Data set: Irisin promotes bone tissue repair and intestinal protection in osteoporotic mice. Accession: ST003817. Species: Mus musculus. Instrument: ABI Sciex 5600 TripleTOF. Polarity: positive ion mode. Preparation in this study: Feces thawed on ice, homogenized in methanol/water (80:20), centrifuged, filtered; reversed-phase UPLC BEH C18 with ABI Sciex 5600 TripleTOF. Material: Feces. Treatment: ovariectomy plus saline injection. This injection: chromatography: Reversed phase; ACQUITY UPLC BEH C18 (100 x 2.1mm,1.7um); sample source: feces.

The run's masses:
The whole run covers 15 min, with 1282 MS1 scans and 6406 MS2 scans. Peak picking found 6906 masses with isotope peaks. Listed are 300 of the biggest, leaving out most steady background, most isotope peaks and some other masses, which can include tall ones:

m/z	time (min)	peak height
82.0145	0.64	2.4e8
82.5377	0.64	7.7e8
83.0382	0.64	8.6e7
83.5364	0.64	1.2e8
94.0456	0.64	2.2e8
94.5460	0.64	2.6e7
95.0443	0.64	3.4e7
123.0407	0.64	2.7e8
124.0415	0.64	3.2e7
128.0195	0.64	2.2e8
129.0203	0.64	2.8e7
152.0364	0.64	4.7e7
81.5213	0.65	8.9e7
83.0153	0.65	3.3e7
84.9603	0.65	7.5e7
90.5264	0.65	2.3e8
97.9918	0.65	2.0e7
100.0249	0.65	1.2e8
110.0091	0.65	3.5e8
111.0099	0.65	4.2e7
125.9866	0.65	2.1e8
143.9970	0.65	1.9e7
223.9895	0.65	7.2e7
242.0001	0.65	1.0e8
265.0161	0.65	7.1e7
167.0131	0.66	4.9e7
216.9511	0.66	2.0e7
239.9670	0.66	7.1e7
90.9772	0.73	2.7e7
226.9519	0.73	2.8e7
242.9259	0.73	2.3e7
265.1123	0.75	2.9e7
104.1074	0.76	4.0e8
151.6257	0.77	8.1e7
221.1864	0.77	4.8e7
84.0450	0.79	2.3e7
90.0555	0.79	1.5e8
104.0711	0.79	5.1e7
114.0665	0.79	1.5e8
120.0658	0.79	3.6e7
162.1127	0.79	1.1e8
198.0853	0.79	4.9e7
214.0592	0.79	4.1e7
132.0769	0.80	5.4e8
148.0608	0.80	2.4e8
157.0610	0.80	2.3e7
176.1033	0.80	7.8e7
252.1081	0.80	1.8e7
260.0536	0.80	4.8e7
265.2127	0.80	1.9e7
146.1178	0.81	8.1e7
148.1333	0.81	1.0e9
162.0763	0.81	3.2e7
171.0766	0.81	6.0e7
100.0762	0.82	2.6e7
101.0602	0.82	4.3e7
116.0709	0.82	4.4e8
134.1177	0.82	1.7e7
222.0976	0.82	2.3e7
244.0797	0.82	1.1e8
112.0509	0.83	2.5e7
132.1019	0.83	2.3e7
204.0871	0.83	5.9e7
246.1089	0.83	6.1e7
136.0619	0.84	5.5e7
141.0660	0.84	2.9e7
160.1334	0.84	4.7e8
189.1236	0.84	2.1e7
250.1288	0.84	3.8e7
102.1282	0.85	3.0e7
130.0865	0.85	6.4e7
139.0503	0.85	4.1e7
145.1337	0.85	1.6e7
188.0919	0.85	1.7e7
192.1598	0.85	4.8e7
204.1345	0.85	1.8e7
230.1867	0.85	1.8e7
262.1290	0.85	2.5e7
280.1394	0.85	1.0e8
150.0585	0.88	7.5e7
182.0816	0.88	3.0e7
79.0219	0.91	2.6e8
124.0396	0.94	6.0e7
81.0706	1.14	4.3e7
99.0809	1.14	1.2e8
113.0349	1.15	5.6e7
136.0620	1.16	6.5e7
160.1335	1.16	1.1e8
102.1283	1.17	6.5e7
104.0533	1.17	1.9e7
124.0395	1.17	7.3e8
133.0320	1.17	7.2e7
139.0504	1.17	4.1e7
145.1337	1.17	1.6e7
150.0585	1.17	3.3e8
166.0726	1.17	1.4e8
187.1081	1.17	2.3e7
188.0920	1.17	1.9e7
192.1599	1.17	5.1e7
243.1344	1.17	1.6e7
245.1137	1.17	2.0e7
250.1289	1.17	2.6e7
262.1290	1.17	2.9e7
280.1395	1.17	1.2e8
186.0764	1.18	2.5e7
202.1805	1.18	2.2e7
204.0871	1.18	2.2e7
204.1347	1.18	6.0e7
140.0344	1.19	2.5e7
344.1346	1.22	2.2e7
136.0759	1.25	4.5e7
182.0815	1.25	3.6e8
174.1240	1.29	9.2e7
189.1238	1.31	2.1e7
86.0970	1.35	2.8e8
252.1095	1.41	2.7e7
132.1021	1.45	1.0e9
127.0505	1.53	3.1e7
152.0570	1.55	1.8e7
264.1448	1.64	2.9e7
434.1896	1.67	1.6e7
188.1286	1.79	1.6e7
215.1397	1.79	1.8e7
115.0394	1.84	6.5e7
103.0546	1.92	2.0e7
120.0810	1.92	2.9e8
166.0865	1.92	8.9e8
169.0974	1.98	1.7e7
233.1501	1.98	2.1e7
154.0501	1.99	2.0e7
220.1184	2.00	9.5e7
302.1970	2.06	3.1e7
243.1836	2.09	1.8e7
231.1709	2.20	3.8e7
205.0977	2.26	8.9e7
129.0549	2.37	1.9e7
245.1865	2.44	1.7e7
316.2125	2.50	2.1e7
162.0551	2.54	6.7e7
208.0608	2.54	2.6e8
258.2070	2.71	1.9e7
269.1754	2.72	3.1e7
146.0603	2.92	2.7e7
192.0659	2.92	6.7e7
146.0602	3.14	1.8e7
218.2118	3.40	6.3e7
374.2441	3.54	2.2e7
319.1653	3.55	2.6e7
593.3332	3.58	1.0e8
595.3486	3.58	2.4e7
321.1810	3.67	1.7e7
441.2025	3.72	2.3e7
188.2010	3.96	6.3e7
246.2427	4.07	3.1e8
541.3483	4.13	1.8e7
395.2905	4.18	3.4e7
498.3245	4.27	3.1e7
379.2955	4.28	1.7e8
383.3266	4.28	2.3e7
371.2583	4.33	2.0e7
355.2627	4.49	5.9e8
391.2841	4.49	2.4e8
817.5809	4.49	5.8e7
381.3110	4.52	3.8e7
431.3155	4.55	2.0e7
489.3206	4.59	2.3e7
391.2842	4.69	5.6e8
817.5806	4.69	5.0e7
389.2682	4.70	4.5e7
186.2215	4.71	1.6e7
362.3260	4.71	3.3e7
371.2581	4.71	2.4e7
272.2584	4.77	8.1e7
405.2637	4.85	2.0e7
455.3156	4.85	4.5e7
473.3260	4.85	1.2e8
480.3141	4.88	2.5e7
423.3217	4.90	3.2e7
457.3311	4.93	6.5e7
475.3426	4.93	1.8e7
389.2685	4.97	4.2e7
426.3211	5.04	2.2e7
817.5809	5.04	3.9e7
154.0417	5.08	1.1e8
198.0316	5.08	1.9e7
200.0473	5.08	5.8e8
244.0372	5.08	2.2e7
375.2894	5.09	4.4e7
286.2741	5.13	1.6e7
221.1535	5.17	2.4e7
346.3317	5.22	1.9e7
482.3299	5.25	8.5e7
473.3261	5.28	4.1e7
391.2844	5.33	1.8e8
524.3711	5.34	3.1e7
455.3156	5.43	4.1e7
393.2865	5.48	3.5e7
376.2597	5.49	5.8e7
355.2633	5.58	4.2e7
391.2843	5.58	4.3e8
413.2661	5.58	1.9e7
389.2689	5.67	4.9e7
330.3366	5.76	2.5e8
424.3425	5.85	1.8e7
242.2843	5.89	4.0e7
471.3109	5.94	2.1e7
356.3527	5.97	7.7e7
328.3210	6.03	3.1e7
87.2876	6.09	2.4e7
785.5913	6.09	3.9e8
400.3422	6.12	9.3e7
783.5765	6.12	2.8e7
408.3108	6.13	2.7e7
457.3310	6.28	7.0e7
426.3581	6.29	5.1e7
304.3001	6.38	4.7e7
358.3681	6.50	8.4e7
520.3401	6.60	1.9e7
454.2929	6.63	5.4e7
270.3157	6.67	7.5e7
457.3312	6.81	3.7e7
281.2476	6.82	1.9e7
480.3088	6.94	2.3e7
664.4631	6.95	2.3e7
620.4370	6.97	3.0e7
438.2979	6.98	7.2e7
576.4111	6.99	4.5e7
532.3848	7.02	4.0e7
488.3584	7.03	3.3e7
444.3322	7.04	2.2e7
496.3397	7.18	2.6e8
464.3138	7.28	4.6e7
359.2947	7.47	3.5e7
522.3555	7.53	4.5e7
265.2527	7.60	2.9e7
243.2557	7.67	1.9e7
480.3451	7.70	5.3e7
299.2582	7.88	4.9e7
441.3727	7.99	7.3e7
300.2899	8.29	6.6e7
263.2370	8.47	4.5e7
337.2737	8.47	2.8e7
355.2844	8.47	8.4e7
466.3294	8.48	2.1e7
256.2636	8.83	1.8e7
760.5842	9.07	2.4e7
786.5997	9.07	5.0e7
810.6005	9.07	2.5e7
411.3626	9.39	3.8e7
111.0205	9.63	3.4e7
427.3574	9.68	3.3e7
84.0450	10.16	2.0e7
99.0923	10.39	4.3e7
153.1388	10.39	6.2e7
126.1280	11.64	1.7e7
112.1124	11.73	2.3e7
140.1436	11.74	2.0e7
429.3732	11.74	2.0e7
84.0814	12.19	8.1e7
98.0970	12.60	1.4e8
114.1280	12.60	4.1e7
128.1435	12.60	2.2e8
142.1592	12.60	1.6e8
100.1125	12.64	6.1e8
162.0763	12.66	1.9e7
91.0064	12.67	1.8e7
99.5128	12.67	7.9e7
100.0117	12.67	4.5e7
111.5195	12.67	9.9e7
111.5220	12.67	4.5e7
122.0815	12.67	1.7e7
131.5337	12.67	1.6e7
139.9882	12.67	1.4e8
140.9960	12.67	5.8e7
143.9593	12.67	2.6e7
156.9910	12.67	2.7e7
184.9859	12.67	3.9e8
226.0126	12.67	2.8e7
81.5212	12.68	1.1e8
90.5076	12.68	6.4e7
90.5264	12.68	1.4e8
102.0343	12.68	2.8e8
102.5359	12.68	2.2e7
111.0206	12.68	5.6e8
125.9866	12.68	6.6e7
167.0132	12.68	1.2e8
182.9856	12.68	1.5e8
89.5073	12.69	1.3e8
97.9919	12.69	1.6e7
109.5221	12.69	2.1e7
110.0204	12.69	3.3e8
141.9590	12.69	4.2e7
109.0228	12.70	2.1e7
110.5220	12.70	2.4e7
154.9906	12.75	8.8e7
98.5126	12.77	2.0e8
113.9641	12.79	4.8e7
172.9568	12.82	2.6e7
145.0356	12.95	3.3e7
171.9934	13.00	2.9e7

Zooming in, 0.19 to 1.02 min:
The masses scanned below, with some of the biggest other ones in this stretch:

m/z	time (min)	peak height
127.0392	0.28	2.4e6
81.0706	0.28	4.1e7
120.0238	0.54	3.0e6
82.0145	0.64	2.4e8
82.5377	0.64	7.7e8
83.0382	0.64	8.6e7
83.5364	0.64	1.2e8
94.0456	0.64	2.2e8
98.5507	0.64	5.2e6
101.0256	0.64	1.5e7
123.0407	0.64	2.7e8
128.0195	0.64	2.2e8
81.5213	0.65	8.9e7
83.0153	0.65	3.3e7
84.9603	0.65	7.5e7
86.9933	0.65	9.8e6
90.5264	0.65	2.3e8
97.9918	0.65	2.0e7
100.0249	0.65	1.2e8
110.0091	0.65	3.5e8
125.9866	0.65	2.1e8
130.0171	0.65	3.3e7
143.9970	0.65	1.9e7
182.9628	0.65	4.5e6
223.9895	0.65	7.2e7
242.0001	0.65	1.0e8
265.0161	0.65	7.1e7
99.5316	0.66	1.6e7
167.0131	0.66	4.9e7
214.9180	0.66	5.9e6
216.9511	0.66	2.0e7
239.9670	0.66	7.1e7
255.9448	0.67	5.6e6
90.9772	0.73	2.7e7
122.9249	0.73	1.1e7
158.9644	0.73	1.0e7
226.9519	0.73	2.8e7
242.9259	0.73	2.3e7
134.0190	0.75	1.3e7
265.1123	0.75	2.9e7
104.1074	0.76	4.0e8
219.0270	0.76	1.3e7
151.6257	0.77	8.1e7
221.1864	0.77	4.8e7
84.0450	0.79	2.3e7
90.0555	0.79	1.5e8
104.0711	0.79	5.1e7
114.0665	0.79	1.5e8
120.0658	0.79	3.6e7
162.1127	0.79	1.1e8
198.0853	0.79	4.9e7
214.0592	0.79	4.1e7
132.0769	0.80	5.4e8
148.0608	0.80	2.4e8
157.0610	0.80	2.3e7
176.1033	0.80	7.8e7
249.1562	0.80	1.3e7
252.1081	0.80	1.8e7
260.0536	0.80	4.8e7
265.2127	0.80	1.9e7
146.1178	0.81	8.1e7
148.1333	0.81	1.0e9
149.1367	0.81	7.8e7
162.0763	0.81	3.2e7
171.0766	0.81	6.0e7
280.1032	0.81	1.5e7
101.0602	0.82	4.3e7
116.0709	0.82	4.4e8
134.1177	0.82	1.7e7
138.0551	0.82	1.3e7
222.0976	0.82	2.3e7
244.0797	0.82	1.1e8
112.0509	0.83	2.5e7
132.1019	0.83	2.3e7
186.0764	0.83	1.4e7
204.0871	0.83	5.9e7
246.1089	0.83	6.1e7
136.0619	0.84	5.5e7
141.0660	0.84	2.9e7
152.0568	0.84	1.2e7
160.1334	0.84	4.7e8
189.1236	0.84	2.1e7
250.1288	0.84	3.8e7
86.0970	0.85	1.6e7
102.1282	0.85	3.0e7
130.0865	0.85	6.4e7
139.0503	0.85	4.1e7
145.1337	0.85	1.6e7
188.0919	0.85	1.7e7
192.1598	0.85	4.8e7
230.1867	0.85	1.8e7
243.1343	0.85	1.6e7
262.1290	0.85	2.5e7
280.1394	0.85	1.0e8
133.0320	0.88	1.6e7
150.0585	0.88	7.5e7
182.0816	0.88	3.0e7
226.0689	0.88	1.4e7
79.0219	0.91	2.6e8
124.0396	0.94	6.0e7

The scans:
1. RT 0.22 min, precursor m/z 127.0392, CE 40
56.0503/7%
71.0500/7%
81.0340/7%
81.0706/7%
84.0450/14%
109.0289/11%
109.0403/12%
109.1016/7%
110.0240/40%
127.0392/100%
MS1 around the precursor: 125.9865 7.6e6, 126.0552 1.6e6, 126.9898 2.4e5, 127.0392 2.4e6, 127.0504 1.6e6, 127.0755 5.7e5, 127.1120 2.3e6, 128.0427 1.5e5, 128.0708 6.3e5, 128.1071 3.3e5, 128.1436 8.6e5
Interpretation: Ion formula C6H7O3+; adduct and structure open. The spectrum may be mixed.

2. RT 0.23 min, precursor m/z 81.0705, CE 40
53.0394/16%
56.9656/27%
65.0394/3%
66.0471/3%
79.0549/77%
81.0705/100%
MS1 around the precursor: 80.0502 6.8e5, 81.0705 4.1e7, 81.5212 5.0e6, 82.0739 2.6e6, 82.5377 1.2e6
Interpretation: Precursor loses C2H4 to 53.0394. Small ions: 79.0549 C6H7+, 53.0394 C4H5+. No formula scored well. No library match.

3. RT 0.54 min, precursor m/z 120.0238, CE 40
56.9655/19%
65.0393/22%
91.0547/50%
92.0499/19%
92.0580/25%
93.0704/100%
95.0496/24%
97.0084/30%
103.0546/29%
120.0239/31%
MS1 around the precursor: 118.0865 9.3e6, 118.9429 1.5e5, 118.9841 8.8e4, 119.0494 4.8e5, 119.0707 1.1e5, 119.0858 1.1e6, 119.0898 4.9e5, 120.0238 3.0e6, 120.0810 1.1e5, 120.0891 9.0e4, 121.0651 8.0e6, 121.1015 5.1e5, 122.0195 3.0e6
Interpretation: No formula scored well. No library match.

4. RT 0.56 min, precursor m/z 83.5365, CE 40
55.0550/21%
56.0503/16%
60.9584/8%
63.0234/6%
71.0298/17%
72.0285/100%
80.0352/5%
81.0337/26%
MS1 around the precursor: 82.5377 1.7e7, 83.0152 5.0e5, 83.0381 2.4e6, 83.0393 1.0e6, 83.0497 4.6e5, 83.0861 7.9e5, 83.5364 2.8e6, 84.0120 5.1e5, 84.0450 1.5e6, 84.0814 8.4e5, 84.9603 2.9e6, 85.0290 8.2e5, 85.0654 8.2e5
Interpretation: No formula scored well. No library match. The spectrum may be mixed.

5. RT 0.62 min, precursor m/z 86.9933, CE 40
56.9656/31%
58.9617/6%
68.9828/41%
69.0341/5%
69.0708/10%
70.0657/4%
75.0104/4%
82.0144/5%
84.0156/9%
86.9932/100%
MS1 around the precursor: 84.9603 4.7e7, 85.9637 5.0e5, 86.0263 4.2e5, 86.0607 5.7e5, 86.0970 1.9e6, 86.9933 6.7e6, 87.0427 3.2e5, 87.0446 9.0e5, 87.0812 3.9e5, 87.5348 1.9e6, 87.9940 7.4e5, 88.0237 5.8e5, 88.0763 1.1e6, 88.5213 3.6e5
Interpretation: Precursor loses H2O to 68.9828, C2H4 to 58.9617. No formula scored well. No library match.

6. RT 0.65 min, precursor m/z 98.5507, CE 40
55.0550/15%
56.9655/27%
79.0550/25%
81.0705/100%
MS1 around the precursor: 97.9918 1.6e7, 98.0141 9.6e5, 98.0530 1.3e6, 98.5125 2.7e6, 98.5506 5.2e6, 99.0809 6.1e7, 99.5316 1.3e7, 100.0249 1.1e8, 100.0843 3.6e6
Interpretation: No formula scored well. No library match. The spectrum may be mixed.

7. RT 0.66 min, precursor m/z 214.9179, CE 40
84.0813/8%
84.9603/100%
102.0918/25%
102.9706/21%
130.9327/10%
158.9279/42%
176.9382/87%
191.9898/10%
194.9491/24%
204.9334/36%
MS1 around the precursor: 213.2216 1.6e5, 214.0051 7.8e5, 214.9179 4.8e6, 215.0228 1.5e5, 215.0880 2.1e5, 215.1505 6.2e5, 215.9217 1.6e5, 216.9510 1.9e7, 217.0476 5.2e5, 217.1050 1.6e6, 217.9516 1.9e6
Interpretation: Reads as inorganic or metal-containing ion.

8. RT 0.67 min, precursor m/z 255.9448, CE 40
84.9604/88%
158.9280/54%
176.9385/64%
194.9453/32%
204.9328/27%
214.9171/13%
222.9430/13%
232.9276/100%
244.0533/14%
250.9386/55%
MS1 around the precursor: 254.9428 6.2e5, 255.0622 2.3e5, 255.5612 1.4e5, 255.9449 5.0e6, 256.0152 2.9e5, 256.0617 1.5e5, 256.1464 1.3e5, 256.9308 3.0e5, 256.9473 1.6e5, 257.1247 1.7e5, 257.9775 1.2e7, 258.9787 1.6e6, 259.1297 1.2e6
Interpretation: Reads as inorganic or metal-containing ion.

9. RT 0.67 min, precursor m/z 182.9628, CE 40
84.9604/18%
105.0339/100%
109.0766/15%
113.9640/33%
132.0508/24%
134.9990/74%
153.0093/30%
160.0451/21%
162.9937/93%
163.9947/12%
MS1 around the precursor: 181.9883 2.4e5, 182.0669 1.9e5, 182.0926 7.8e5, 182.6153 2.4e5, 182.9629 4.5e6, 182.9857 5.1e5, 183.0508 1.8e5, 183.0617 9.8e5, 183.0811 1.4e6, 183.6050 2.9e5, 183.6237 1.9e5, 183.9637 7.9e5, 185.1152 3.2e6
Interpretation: No formula scored well. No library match.

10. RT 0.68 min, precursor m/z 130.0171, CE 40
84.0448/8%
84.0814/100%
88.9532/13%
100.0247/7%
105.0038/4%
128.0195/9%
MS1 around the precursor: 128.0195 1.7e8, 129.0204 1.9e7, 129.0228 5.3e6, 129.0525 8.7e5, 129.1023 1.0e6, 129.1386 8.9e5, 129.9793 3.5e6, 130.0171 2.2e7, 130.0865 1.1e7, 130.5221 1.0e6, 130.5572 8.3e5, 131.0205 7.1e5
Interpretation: No formula scored well. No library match.

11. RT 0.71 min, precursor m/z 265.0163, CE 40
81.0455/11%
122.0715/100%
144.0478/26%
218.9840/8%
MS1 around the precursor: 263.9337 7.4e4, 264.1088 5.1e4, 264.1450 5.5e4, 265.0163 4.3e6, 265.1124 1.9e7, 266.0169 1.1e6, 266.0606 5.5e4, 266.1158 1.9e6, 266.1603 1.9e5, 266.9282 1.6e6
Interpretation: No formula scored well. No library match. The spectrum may be mixed.

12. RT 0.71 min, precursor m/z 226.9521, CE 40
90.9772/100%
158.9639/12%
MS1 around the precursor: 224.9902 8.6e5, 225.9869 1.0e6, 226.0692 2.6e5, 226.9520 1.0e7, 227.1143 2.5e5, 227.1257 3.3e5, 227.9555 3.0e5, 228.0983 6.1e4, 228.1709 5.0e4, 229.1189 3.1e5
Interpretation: Reads as salt cluster ion.

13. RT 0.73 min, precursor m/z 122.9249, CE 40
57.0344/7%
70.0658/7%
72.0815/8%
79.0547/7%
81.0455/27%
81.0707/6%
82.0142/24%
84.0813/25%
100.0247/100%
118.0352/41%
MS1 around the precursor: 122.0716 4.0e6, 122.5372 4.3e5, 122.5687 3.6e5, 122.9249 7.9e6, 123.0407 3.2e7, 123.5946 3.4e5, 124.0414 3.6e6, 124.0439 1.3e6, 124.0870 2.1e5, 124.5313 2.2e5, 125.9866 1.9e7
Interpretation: No formula scored well. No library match. The spectrum may be mixed.

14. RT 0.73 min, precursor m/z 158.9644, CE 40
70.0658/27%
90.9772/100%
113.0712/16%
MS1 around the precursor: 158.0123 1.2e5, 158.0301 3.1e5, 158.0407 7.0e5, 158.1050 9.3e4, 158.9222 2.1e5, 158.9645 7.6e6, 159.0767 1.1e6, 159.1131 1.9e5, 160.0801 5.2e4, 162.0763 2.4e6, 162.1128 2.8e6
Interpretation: No formula scored well. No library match.

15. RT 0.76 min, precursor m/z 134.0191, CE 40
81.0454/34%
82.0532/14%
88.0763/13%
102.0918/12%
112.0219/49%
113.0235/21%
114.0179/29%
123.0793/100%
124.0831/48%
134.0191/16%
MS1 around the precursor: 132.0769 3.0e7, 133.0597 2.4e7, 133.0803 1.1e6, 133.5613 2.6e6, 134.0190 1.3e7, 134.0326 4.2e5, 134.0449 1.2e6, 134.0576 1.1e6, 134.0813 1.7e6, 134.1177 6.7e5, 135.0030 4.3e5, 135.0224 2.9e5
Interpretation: No formula scored well. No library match.

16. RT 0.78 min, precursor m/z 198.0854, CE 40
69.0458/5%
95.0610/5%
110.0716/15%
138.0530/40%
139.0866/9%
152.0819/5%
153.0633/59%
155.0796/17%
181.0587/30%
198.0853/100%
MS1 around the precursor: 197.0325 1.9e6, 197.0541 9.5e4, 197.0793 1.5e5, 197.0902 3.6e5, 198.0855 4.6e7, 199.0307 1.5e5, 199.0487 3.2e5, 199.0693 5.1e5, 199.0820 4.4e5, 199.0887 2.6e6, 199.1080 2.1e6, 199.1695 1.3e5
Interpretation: [M+Na]+ of C6H13N3O3, probably Citrulline, NC(=O)NCCCC(N)C(=O)O. Likely class: Carboxylic acids and derivatives.
Chance of each structure for C6H13N3O3 [M+Na]+:
- Citrulline, NC(=O)NCCCC(N)C(=O)O (86%)
- none of these (14%)
Peaks:
- m/z 69.0458 C3H5N2+
- m/z 95.0610 C5H7N2+
- m/z 110.0716 C5H8N3+
- m/z 138.0530 C5H9NNaO2+ (CH4N2O lost)
- m/z 153.0633 C5H10N2NaO2+ (CH3NO lost)
- m/z 155.0796 C5H12N2NaO2+ (HNCO lost)
- m/z 181.0587 C6H10N2NaO3+ (NH3 lost)
- m/z 198.0853 C6H13N3NaO3+ (precursor)

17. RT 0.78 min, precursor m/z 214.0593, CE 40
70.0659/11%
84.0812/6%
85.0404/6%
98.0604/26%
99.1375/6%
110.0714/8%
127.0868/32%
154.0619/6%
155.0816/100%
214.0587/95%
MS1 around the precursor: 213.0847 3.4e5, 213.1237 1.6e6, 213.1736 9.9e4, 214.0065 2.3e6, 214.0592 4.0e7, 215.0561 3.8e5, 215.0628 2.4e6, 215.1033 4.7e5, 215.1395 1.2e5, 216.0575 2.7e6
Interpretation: Comes out with scan 16, and together they fit one molecule, C6H13N3O3, as [M+Na]+ there and [M+K]+ here. The ion is then C6H13KN3O3+.

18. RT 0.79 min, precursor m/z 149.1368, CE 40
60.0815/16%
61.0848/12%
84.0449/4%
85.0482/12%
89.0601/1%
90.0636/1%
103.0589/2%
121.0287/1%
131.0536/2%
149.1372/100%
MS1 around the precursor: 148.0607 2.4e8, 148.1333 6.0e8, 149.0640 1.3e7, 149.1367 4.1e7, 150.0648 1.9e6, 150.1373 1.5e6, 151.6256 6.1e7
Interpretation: Ion formula C7H18NO2+; adduct and structure open. What was isolated is the M+1 isotope of that ion.

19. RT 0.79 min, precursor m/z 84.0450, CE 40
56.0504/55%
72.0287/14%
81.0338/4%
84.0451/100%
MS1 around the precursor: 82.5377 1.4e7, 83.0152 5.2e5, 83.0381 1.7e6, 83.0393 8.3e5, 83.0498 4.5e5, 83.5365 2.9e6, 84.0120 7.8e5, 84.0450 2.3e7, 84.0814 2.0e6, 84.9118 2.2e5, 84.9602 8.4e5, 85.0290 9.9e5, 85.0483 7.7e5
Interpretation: Ion C4H6NO+, likely [M+H]+ of C4H5NO; structure open.
Peaks:
- m/z 56.0504 C3H6N+ (CO lost)
- m/z 84.0451 C4H6NO+ (precursor)

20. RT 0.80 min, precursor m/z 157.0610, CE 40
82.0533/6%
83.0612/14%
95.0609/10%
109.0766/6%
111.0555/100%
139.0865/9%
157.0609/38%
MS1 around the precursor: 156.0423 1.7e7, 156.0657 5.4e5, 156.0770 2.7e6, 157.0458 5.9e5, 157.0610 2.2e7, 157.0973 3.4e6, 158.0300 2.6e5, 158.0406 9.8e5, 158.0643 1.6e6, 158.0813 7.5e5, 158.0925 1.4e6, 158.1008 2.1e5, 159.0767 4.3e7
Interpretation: [M+H]+ of C6H8N2O3, probably O=C(O)C(O)Cc1c[nH]cn1. Likely class: Azoles.
Chance of each structure for C6H8N2O3 [M+H]+:
- O=C(O)C(O)Cc1c[nH]cn1 (79%)
- none of these (21%)
Peaks:
- m/z 83.0612 C4H7N2+ (piece *Cc1c[nH]cn1)
- m/z 95.0609 C5H7N2+ (CH2O3 lost)
- m/z 111.0555 C5H7N2O+ (CH2O2 lost)
- m/z 157.0609 C6H9N2O3+ (precursor)

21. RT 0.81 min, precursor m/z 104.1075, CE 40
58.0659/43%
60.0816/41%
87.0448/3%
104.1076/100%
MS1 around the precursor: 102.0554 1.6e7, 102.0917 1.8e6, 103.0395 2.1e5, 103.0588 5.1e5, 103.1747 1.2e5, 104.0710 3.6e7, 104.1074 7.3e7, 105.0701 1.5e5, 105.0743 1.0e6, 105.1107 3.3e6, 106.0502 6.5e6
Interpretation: [M]+ of C5H14NO; a weak lead is Choline, C[N+](C)(C)CCO or something close to it. Likely class: Organonitrogen compounds.
Chance of each structure for C5H14NO [M]+:
- Choline, C[N+](C)(C)CCO (46%)
- none of these (54%)
Peaks:
- m/z 58.0659 C3H8N+ (C2H6O lost)
- m/z 60.0816 C3H10N+ (C2H4O lost)
- m/z 104.1076 C5H14NO+ (precursor)

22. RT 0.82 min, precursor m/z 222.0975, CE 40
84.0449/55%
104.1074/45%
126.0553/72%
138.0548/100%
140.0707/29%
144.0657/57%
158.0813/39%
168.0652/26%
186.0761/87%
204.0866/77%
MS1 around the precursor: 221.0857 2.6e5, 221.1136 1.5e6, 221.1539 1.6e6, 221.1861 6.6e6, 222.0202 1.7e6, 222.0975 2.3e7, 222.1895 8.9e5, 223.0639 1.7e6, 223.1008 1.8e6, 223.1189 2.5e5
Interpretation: Ion C8H16NO6+, likely [M+H]+ of C8H15NO6; structure open. Likely class: Organooxygen compounds.
Chance of each structure for C8H15NO6 [M+H]+:
- N-Acetyl-D-Mannosamine, CC(=O)NC(C=O)C(O)C(O)C(O)CO (11%)
- N-acetylglucosamine, CC(=O)NC1C(O)OC(CO)C(O)C1O (10%)
- CN(C=O)C1C(O)OC(CO)C(O)C1O (4%)
- none of these (75%)
Peaks:
- m/z 84.0449 C4H6NO+
- m/z 104.1074 C5H14NO+
- m/z 126.0553 C6H8NO2+
- m/z 138.0548 C7H8NO2+
- m/z 140.0707 C7H10NO2+
- m/z 144.0657 C6H10NO3+ (C2H6O3 lost)
- m/z 158.0813 C7H12NO3+ (CH2O2 + H2O lost)
- m/z 168.0652 C8H10NO3+ (3 H2O lost)
- m/z 186.0761 C8H12NO4+ (2 H2O lost)
- m/z 204.0866 C8H14NO5+ (H2O lost)

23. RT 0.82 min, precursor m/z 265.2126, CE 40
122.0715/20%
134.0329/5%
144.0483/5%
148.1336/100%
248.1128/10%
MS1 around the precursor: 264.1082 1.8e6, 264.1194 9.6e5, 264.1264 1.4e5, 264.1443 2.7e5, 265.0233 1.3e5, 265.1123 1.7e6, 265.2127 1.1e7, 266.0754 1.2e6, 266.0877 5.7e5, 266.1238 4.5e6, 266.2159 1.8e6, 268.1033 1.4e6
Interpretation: Small ions: 148.1336 C7H18NO2+. Formula candidates: C12H29N2O4+ 0.53. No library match.

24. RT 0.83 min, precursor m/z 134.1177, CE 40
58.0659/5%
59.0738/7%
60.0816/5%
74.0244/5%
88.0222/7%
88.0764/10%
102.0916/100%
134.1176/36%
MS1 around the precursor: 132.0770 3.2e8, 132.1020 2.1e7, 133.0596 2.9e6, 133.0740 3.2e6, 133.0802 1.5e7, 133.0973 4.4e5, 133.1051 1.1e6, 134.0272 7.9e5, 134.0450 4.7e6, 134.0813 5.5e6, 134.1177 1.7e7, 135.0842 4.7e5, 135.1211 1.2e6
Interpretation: Best ion formula, uncertain: C6H16NO2+.
Peaks:
- m/z 58.0659 C3H8N+ (C3H8O2 lost)
- m/z 60.0816 C3H10N+ (C3H6O2 lost)
- m/z 88.0764 C4H10NO+ (C2H6O lost)
- m/z 102.0916 C5H12NO+ (CH4O lost)
- m/z 134.1176 C6H16NO2+ (precursor)

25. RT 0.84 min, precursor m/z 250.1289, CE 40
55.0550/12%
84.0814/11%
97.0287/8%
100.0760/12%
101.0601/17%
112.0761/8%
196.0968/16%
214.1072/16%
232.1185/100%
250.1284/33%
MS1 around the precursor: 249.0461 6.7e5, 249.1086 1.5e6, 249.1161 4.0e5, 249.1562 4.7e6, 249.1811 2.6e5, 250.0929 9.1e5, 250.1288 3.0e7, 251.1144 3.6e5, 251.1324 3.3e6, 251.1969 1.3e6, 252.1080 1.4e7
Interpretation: Level 3: related to the [M+H]+ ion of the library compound, CC(CO)NC(C=O)C(O)C(O)C(O)CO, with +C (+12.0000 Da). Likely C10H19NO6, observed as [M+H]+. The link is tentative.
Peaks:
- m/z 84.0814 C5H10N+
- m/z 97.0287 C5H5O2+
- m/z 100.0760 C5H10NO+
- m/z 112.0761 C6H10NO+
- m/z 196.0968 C10H14NO3+ (3 H2O lost)
- m/z 214.1072 C10H16NO4+ (2 H2O lost)
- m/z 232.1185 C10H18NO5+ (H2O lost)
- m/z 250.1284 C10H20NO6+ (precursor)

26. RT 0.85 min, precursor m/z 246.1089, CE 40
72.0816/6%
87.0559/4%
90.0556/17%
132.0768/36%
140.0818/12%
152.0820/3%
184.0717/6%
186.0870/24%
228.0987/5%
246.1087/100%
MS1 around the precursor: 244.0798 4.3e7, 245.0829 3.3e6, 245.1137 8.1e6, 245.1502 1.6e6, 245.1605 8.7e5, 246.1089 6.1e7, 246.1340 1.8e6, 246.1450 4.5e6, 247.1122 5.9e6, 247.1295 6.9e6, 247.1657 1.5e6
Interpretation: Ion formula C9H16N3O5+; adduct and structure open.
Peaks:
- m/z 72.0816 C4H10N+
- m/z 87.0559 C3H7N2O+
- m/z 90.0556 C3H8NO2+
- m/z 132.0768 C4H10N3O2+
- m/z 140.0818 C6H10N3O+
- m/z 152.0820 C7H10N3O+ (C2H6O4 lost)
- m/z 184.0717 C7H10N3O3+ (C2H6O2 lost)
- m/z 228.0987 C9H14N3O4+ (H2O lost)
- m/z 246.1087 C9H16N3O5+ (precursor)

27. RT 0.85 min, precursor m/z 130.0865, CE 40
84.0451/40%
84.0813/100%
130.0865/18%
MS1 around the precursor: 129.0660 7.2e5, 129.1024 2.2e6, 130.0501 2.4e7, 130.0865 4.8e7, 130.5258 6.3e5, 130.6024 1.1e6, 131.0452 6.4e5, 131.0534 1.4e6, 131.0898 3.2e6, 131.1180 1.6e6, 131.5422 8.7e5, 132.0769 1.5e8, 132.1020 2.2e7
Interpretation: Ion formula C6H12NO2+; adduct and structure open. Likely class: Carboxylic acids and derivatives. May be an in-source fragment.
Peaks:
- m/z 84.0451 C4H6NO+ (C2H6O lost)
- m/z 84.0813 C5H10N+ (CH2O2 lost)
- m/z 130.0865 C6H12NO2+ (precursor)

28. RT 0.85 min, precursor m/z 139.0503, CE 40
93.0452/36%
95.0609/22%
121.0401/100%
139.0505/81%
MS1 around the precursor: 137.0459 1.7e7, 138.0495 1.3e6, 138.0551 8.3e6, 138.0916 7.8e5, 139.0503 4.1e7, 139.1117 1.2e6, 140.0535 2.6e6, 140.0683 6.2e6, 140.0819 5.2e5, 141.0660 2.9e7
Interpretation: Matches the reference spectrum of Urocanic acid. Formula C6H6N2O2, ion [M+H]+, structure O=C(O)C=Cc1c[nH]cn1. Belongs to Azoles.
Peaks:
- m/z 93.0452 C5H5N2+ (CH2O2 lost)
- m/z 95.0609 C5H7N2+ (CO2 lost)
- m/z 121.0401 C6H5N2O+ (H2O lost)
- m/z 139.0505 C6H7N2O2+ (precursor)

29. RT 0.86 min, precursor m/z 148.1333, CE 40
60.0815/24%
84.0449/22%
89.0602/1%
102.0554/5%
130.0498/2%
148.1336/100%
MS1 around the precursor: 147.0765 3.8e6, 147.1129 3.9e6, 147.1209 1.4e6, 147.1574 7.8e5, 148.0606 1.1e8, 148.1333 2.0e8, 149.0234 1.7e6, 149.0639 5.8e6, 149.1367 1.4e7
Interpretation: Ion formula C7H18NO2+; adduct and structure open.

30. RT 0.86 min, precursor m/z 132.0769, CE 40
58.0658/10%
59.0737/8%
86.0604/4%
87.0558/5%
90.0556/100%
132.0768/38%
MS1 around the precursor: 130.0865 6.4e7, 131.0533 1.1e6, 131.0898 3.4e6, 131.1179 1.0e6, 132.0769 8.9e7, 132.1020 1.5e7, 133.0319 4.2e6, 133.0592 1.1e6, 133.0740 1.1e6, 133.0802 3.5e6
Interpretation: [M+H]+ of C4H9N3O2, probably Creatine, CN(CC(=O)O)C(=N)N. Likely class: Carboxylic acids and derivatives.
Chance of each structure for C4H9N3O2 [M+H]+:
- Creatine, CN(CC(=O)O)C(=N)N (83%)
- none of these (17%)
Peaks:
- m/z 58.0658 C3H8N+ (CH2N2O2 lost)
- m/z 87.0558 C3H7N2O+ (CH3NO lost)
- m/z 90.0556 C3H8NO2+ (CH2N2 lost)
- m/z 132.0768 C4H10N3O2+ (precursor)

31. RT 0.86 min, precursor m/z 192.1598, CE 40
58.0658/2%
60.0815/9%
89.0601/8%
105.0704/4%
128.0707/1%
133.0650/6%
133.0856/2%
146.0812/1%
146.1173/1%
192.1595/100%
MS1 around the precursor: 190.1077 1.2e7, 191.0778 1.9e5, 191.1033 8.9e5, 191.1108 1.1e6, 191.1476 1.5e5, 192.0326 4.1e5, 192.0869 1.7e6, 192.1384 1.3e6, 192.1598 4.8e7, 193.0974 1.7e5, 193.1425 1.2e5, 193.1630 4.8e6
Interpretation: Tentatively 2-[2-(2-hydroxyethoxy)ethoxy]ethyl-trimethylazanium, C[N+](C)(C)CCOCCOCCO (C9H22NO3, [M]+). Likely class: Organonitrogen compounds.
Chance of each structure for C9H22NO3 [M]+:
- 2-[2-(2-hydroxyethoxy)ethoxy]ethyl-trimethylazanium, C[N+](C)(C)CCOCCOCCO (69%)
- none of these (31%)
Peaks:
- m/z 58.0658 C3H8N+
- m/z 60.0815 C3H10N+
- m/z 89.0601 C4H9O2+
- m/z 105.0704 C8H9+
- m/z 133.0856 C6H13O3+ (C3H9N lost)
- m/z 146.1173 C7H16NO2+ (C2H6O lost)
- m/z 192.1595 C9H22NO3+ (precursor)

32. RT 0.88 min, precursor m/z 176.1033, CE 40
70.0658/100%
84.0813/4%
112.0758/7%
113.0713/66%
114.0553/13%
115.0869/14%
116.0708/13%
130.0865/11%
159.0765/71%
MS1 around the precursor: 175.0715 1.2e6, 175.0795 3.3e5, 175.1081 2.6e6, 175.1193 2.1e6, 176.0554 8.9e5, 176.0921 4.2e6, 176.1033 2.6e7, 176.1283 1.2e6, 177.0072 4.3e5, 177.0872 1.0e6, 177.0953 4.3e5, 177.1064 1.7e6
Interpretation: Elutes with scan 16, and together they fit one molecule, C6H13N3O3, as [M+Na]+ there and [M+H]+ here. Citrulline, C6H13N3O3, [M+H]+, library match (level 2). SMILES NC(=O)NCCCC(N)C(=O)O. (Carboxylic acids and derivatives).
Peaks:
- m/z 70.0658 C4H8N+
- m/z 113.0713 C5H9N2O+ (CH5NO2 lost)
- m/z 114.0553 C5H8NO2+ (CH6N2O lost)
- m/z 115.0869 C5H11N2O+ (CH3NO2 lost)
- m/z 116.0708 C5H10NO2+ (piece *CCCC(N)C(=O)O)
- m/z 159.0765 C6H11N2O3+ (NH3 lost)

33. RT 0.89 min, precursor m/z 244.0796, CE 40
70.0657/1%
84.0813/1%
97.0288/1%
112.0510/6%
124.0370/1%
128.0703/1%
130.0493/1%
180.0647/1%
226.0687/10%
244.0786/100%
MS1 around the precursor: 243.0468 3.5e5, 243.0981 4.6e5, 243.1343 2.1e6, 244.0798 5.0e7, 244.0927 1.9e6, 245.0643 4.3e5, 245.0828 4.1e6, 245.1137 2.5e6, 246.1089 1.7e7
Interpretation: Comes out with scan 22, and together they fit one molecule, C8H15NO6, as [M+H]+ there and [M+Na]+ here. The ion is then C8H15NNaO6+.
Peaks:
- m/z 70.0657 C4H8N+
- m/z 84.0813 C5H10N+
- m/z 97.0288 C5H5O2+
- m/z 124.0370 C4H7NNaO2+
- m/z 128.0703 C6H10NO2+
- m/z 180.0647 C7H11NNaO3+ (CH2O2 + H2O lost)
- m/z 226.0687 C8H13NNaO5+ (H2O lost)
- m/z 244.0786 C8H15NNaO6+ (precursor)

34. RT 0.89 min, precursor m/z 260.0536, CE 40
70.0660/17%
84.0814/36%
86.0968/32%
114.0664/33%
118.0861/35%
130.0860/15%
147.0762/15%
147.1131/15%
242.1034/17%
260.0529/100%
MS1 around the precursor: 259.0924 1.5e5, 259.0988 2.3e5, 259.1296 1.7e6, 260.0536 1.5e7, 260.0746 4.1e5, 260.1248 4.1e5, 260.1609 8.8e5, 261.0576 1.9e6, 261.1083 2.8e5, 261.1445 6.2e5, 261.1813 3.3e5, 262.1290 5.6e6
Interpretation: Comes out with scan 22, and the two masses fit one molecule, C8H15NO6, as [M+H]+ there and [M+K]+ here. That would make the ion C8H15KNO6+.
Peaks:
- m/z 70.0660 C4H8N+
- m/z 84.0814 C5H10N+
- m/z 86.0968 C5H12N+
- m/z 118.0861 C5H12NO2+
- m/z 130.0860 C6H12NO2+
- m/z 260.0529 C8H15KNO6+ (precursor)

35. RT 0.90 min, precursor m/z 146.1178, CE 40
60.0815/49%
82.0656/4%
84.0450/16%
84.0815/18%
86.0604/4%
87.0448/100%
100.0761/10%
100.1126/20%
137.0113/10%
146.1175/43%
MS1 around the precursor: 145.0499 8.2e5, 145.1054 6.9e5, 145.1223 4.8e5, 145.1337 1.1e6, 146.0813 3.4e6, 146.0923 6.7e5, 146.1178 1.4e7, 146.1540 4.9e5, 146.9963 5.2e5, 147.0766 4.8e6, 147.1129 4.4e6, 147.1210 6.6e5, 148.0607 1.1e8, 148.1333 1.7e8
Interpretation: Ion formula C7H16NO2+; adduct and structure open.
Peaks:
- m/z 60.0815 C3H10N+ (C4H6O2 lost)
- m/z 82.0656 C5H8N+
- m/z 84.0450 C4H6NO+
- m/z 84.0815 C5H10N+ (C2H6O2 lost)
- m/z 86.0604 C4H8NO+ (C3H8O lost)
- m/z 87.0448 C4H7O2+ (C3H9N lost)
- m/z 100.0761 C5H10NO+ (C2H6O lost)
- m/z 100.1126 C6H14N+ (CH2O2 lost)
- m/z 146.1175 C7H16NO2+ (precursor)

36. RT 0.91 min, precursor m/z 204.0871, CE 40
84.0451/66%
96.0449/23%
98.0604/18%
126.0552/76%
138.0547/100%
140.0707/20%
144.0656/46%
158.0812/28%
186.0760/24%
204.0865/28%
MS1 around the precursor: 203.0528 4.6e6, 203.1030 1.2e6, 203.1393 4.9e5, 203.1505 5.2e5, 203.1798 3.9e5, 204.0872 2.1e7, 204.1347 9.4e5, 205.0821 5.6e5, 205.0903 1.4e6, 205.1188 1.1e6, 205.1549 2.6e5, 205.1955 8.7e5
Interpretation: Comes out with scan 22, and the two masses fit one molecule, C8H15NO6, as [M+H]+ there and [M+H-H2O]+ here. The ion is then C8H14NO5+.
Peaks:
- m/z 84.0451 C4H6NO+
- m/z 96.0449 C5H6NO+
- m/z 98.0604 C5H8NO+
- m/z 126.0552 C6H8NO2+ (C2H6O3 lost)
- m/z 138.0547 C7H8NO2+
- m/z 140.0707 C7H10NO2+ (CH2O2 + H2O lost)
- m/z 144.0656 C6H10NO3+ (C2H4O2 lost)
- m/z 158.0812 C7H12NO3+ (CH2O2 lost)
- m/z 186.0760 C8H12NO4+ (H2O lost)
- m/z 204.0865 C8H14NO5+ (precursor)

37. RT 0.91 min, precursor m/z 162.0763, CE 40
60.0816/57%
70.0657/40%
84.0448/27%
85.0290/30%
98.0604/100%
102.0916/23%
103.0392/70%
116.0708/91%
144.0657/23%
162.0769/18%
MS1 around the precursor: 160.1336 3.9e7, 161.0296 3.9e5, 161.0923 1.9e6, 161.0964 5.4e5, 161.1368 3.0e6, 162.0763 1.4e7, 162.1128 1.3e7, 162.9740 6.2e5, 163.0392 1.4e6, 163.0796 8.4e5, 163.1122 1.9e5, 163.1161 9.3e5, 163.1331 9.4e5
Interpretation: Ion formula C6H12NO4+; adduct and structure open.
Chance of each structure:
- 3-amino-3-deoxy-glucopyranose, NC1C(O)C(O)OC(CO)C1O as [M+H-H2O]+ (7%)
- 6-(aminomethyl)oxane-2,3,4,5-tetrol, NCC1OC(O)C(O)C(O)C1O as [M+H-H2O]+ (5%)
- 8-oxa-6-azabicyclo[3.2.1]octane-2,3,4-triol, OC1C2CNC(O2)C(O)C1O as [M+H]+ (4%)
- 4-deoxy-4-amino-beta-glucose, NC1C(CO)OC(O)C(O)C1O as [M+H-H2O]+ (4%)
- Glucosamine, NC1C(O)OC(CO)C(O)C1O as [M+H-H2O]+ (4%)
- none of these (76%)
Peaks:
- m/z 60.0816 C3H10N+
- m/z 70.0657 C4H8N+ (C2H4O4 lost)
- m/z 84.0448 C4H6NO+ (C2H6O3 lost)
- m/z 85.0290 C4H5O2+ (C2H7NO2 lost)
- m/z 98.0604 C5H8NO+ (CH2O2 + H2O lost)
- m/z 103.0392 C4H7O3+ (C2H5NO lost)
- m/z 116.0708 C5H10NO2+ (CH2O2 lost)
- m/z 144.0657 C6H10NO3+ (H2O lost)
- m/z 162.0769 C6H12NO4+ (precursor)

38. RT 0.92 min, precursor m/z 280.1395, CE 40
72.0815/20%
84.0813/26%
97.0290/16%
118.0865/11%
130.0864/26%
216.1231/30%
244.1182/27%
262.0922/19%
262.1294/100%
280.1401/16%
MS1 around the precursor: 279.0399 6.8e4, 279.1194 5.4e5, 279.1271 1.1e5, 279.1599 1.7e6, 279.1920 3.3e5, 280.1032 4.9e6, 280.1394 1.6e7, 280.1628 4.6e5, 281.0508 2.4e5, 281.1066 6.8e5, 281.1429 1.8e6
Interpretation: Ion C11H22NO7+, likely [M+H]+ of C11H21NO7; structure open. Likely class: Carboxylic acids and derivatives.
Chance of each structure for C11H21NO7 [M+H]+:
- CC(C)C(NCC(=O)C(O)C(O)C(O)CO)C(=O)O (14%)
- N-(1-Deoxy-1-fructosyl)valine, CC(C)C(NCC1(O)OC(CO)C(O)C1O)C(=O)O (11%)
- N-(1-deoxy-fructopyranos-1-yl)-valine betaine, CC(C)C(NCC1(O)OCC(O)C(O)C1O)C(=O)O (9%)
- none of these (66%)
Peaks:
- m/z 72.0815 C4H10N+
- m/z 84.0813 C5H10N+
- m/z 97.0290 C5H5O2+
- m/z 118.0865 C5H12NO2+
- m/z 130.0864 C6H12NO2+
- m/z 216.1231 C10H18NO4+ (CH2O2 + H2O lost)
- m/z 244.1182 C11H18NO5+ (2 H2O lost)
- m/z 262.1294 C11H20NO6+ (H2O lost)
- m/z 280.1401 C11H22NO7+ (precursor)

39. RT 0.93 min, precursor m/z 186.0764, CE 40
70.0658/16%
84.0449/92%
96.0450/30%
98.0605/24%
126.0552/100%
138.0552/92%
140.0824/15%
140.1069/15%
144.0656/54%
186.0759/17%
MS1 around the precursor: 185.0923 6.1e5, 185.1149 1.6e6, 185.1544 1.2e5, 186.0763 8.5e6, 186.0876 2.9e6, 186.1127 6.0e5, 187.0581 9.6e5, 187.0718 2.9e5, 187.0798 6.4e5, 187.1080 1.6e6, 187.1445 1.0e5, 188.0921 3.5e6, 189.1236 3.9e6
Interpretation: Elutes with scan 22, and together they fit one molecule, C8H15NO6, as [M+H]+ there and [M+H-2H2O]+ here. So this ion is probably C8H12NO4+.
Peaks:
- m/z 70.0658 C4H8N+
- m/z 84.0449 C4H6NO+
- m/z 96.0450 C5H6NO+ (C3H6O3 lost)
- m/z 98.0605 C5H8NO+ (C3H4O3 lost)
- m/z 126.0552 C6H8NO2+ (C2H4O2 lost)
- m/z 138.0552 C7H8NO2+ (CH4O2 lost)
- m/z 144.0656 C6H10NO3+ (C2H2O lost)
- m/z 186.0759 C8H12NO4+ (precursor)

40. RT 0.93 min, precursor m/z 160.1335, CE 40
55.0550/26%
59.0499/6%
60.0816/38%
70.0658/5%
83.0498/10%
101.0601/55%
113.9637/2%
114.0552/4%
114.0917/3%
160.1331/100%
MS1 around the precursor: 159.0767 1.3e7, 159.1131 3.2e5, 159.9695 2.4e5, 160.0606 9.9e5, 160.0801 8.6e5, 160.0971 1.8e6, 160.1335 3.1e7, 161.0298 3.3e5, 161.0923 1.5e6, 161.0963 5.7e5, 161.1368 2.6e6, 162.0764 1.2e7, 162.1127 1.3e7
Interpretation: Ion formula C8H18NO2+; adduct and structure open.
Peaks:
- m/z 55.0550 C4H7+
- m/z 59.0499 C3H7O+
- m/z 60.0816 C3H10N+
- m/z 70.0658 C4H8N+ (C4H10O2 lost)
- m/z 83.0498 C5H7O+
- m/z 101.0601 C5H9O2+ (C3H9N lost)
- m/z 114.0917 C6H12NO+ (C2H6O lost)
- m/z 160.1331 C8H18NO2+ (precursor)

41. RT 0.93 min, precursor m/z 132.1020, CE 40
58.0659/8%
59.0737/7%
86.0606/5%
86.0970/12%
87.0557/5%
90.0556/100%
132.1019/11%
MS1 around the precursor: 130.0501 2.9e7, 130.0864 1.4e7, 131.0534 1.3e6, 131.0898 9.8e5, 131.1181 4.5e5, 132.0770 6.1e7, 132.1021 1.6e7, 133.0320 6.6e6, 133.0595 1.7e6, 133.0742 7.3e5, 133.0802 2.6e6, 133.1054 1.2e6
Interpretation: Ion C6H14NO2+, likely [M+H]+ of C6H13NO2; structure open. Likely class: Carboxylic acids and derivatives.
Chance of each structure for C6H13NO2 [M+H]+:
- 2-(propan-2-ylamino)propanoic acid, CC(C)NC(C)C(=O)O (5%)
- Leucine, CC(C)CC(N)C(=O)O (5%)
- none of these (90%)
Peaks:
- m/z 58.0659 C3H8N+ (C3H6O2 lost)
- m/z 86.0606 C4H8NO+ (C2H6O lost)
- m/z 86.0970 C5H12N+ (CH2O2 lost)
- m/z 90.0556 C3H8NO2+ (C3H6 lost)
- m/z 132.1019 C6H14NO2+ (precursor)

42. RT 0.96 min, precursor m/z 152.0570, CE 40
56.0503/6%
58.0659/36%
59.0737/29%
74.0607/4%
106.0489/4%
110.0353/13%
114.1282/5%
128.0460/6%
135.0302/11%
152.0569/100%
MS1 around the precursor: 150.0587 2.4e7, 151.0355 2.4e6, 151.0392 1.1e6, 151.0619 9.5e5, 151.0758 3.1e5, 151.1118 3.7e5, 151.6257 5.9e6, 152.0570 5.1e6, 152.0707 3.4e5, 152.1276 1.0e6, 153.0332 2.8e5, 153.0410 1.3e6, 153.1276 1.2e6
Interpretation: Ion formula C5H6N5O+; adduct and structure open. The spectrum may be mixed.

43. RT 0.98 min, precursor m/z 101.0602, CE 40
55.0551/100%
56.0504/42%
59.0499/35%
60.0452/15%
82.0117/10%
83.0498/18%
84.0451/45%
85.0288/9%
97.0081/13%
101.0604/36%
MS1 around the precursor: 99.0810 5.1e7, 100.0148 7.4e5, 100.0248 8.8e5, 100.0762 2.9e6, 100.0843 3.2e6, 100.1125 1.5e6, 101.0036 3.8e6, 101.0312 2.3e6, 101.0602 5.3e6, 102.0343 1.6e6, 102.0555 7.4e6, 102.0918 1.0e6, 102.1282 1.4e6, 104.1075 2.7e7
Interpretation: Appears at about the same time as scan 25, whose fragments include this mass, so it may be a piece formed before the scan. Going by this scan only: Ion C5H9O2+, likely [M+H]+ of C5H8O2; structure open.
Chance of each structure for C5H8O2 [M+H]+:
- 5-valerolactone, O=C1CCCCO1 (12%)
- 4-pentenoic acid, C=CCCC(=O)O (5%)
- Gamma-Valerolactone, CC1CCC(=O)O1 (5%)
- Glutaraldehyde, O=CCCCC=O (3%)
- none of these (75%)
Peaks:
- m/z 55.0551 C4H7+ (CH2O2 lost)
- m/z 59.0499 C3H7O+ (C2H2O lost)
- m/z 83.0498 C5H7O+ (H2O lost)
- m/z 85.0288 C4H5O2+ (CH4 lost)
- m/z 101.0604 C5H9O2+ (precursor)

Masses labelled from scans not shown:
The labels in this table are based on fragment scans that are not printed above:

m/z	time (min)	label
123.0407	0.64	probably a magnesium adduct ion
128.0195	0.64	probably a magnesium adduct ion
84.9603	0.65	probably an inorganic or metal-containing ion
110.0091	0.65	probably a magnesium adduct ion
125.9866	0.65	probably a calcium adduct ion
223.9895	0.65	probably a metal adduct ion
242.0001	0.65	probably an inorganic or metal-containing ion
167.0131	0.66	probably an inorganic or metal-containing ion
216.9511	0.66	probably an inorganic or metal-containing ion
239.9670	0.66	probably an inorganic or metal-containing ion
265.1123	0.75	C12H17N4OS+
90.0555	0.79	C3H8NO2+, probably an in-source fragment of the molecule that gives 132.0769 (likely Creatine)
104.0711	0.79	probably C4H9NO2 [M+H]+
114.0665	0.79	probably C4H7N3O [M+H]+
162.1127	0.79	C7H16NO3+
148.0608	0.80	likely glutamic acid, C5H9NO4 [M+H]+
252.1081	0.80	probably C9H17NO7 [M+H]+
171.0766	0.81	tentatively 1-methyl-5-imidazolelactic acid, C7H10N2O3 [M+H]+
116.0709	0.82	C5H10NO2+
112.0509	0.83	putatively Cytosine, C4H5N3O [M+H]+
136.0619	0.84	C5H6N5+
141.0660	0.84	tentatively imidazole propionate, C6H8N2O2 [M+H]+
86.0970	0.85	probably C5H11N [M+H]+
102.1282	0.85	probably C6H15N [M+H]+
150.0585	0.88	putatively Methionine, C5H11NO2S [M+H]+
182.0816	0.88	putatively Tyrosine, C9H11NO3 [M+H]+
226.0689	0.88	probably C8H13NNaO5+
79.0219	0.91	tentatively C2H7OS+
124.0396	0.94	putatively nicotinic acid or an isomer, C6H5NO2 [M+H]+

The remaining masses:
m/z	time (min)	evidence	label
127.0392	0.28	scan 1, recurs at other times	probably C6H7O3+ (the spectrum may be mixed) (perhaps background, or a peak's tail)
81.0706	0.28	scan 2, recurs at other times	unknown (perhaps background, or a peak's tail)
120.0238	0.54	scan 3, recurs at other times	unknown (perhaps background, or a peak's tail)
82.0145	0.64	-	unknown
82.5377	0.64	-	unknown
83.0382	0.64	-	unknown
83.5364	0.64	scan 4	unknown
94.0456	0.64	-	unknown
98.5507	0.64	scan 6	unknown
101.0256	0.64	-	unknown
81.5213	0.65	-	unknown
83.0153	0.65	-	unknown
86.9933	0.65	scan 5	unknown
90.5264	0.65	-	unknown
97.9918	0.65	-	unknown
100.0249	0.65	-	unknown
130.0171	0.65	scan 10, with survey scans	probably an isotope peak of 128.0195
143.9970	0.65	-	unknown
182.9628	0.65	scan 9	unknown
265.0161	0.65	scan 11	unknown
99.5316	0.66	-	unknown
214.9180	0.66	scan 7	probably an inorganic or metal-containing ion
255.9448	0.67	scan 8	probably an inorganic or metal-containing ion
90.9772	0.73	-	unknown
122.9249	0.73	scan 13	unknown
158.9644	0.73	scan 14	unknown
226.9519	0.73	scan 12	probably a salt cluster ion
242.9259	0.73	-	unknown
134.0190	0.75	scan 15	unknown
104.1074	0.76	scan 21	tentatively Choline or an isomer, C5H14NO [M]+, though it lies in a PEG-type series
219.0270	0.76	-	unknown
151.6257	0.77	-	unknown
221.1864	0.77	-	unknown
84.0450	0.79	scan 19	probably C4H5NO [M+H]+
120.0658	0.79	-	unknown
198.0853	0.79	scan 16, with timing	probably [M+Na]+ of the molecule that gives 176.1033 (putatively Citrulline)
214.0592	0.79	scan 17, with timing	probably [M+K]+ of the molecule that gives 176.1033 (putatively Citrulline)
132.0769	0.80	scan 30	likely Creatine, C4H9N3O2 [M+H]+
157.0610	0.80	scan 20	likely O=C(O)C(O)Cc1c[nH]cn1, C6H8N2O3 [M+H]+
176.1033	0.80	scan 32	putatively Citrulline, C6H13N3O3 [M+H]+
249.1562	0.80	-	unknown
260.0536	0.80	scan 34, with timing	probably [M+K]+ of the molecule that gives 244.0797 (C8H15NO6)
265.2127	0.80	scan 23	unknown
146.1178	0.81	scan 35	C7H16NO2+
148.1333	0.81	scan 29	probably C7H18NO2+, in a PEG-type series, so probably a contaminant
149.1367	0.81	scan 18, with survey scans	probably an isotope peak of 148.1333
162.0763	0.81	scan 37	C6H12NO4+
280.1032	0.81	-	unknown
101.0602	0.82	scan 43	probably C5H8O2 [M+H]+
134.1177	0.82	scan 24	tentatively C6H16NO2+
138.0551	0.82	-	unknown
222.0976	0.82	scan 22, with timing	probably [M+H]+ of the molecule that gives 244.0797 (C8H15NO6)
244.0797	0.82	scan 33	probably C8H15NO6 [M+Na]+
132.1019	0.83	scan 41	probably C6H13NO2 [M+H]+
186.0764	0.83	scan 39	C8H12NO4+
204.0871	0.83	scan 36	C8H14NO5+
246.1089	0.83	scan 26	C9H16N3O5+
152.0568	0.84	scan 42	probably C5H6N5O+ (the spectrum may be mixed)
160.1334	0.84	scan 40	C8H18NO2+
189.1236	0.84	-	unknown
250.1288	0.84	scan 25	probably C10H19NO6 [M+H]+
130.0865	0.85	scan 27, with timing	C6H12NO2+, probably an in-source fragment of the molecule that gives 280.1394 (C11H21NO7)
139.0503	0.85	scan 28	putatively Urocanic acid, C6H6N2O2 [M+H]+
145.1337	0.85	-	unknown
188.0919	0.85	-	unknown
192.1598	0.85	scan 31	tentatively 2-[2-(2-hydroxyethoxy)ethoxy]ethyl-trimethylazanium, C9H22NO3 [M]+, usually a lab contaminant
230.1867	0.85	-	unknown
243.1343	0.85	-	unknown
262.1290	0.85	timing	probably [M+H-H2O]+ of the molecule that gives 280.1394 (C11H21NO7)
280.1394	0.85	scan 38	probably C11H21NO7 [M+H]+
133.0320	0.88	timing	probably [M+H-NH3]+ of the molecule that gives 150.0585 (putatively Methionine)

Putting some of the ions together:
- At 0.80 min, 2 masses probably come from one molecule, likely Creatine (C4H9N3O2): 132.0769 [M+H]+ and 90.0555 fragment.
- At 0.80 min, 3 masses probably come from one molecule, putatively Citrulline (C6H13N3O3): 176.1033 [M+H]+, 198.0853 [M+Na]+ and 214.0592 [M+K]+.
- At 0.82 min, 3 masses probably come from one molecule, C8H15NO6: 244.0797 [M+Na]+, 222.0976 [M+H]+ and 260.0536 [M+K]+.
- At 0.85 min, 3 masses probably come from one molecule, C11H21NO7: 280.1394 [M+H]+, 262.1290 [M+H-H2O]+ and 130.0865 fragment.
- At 0.88 min, 2 masses probably come from one molecule, putatively Methionine (C5H11NO2S): 150.0585 [M+H]+ and 133.0320 [M+H-NH3]+.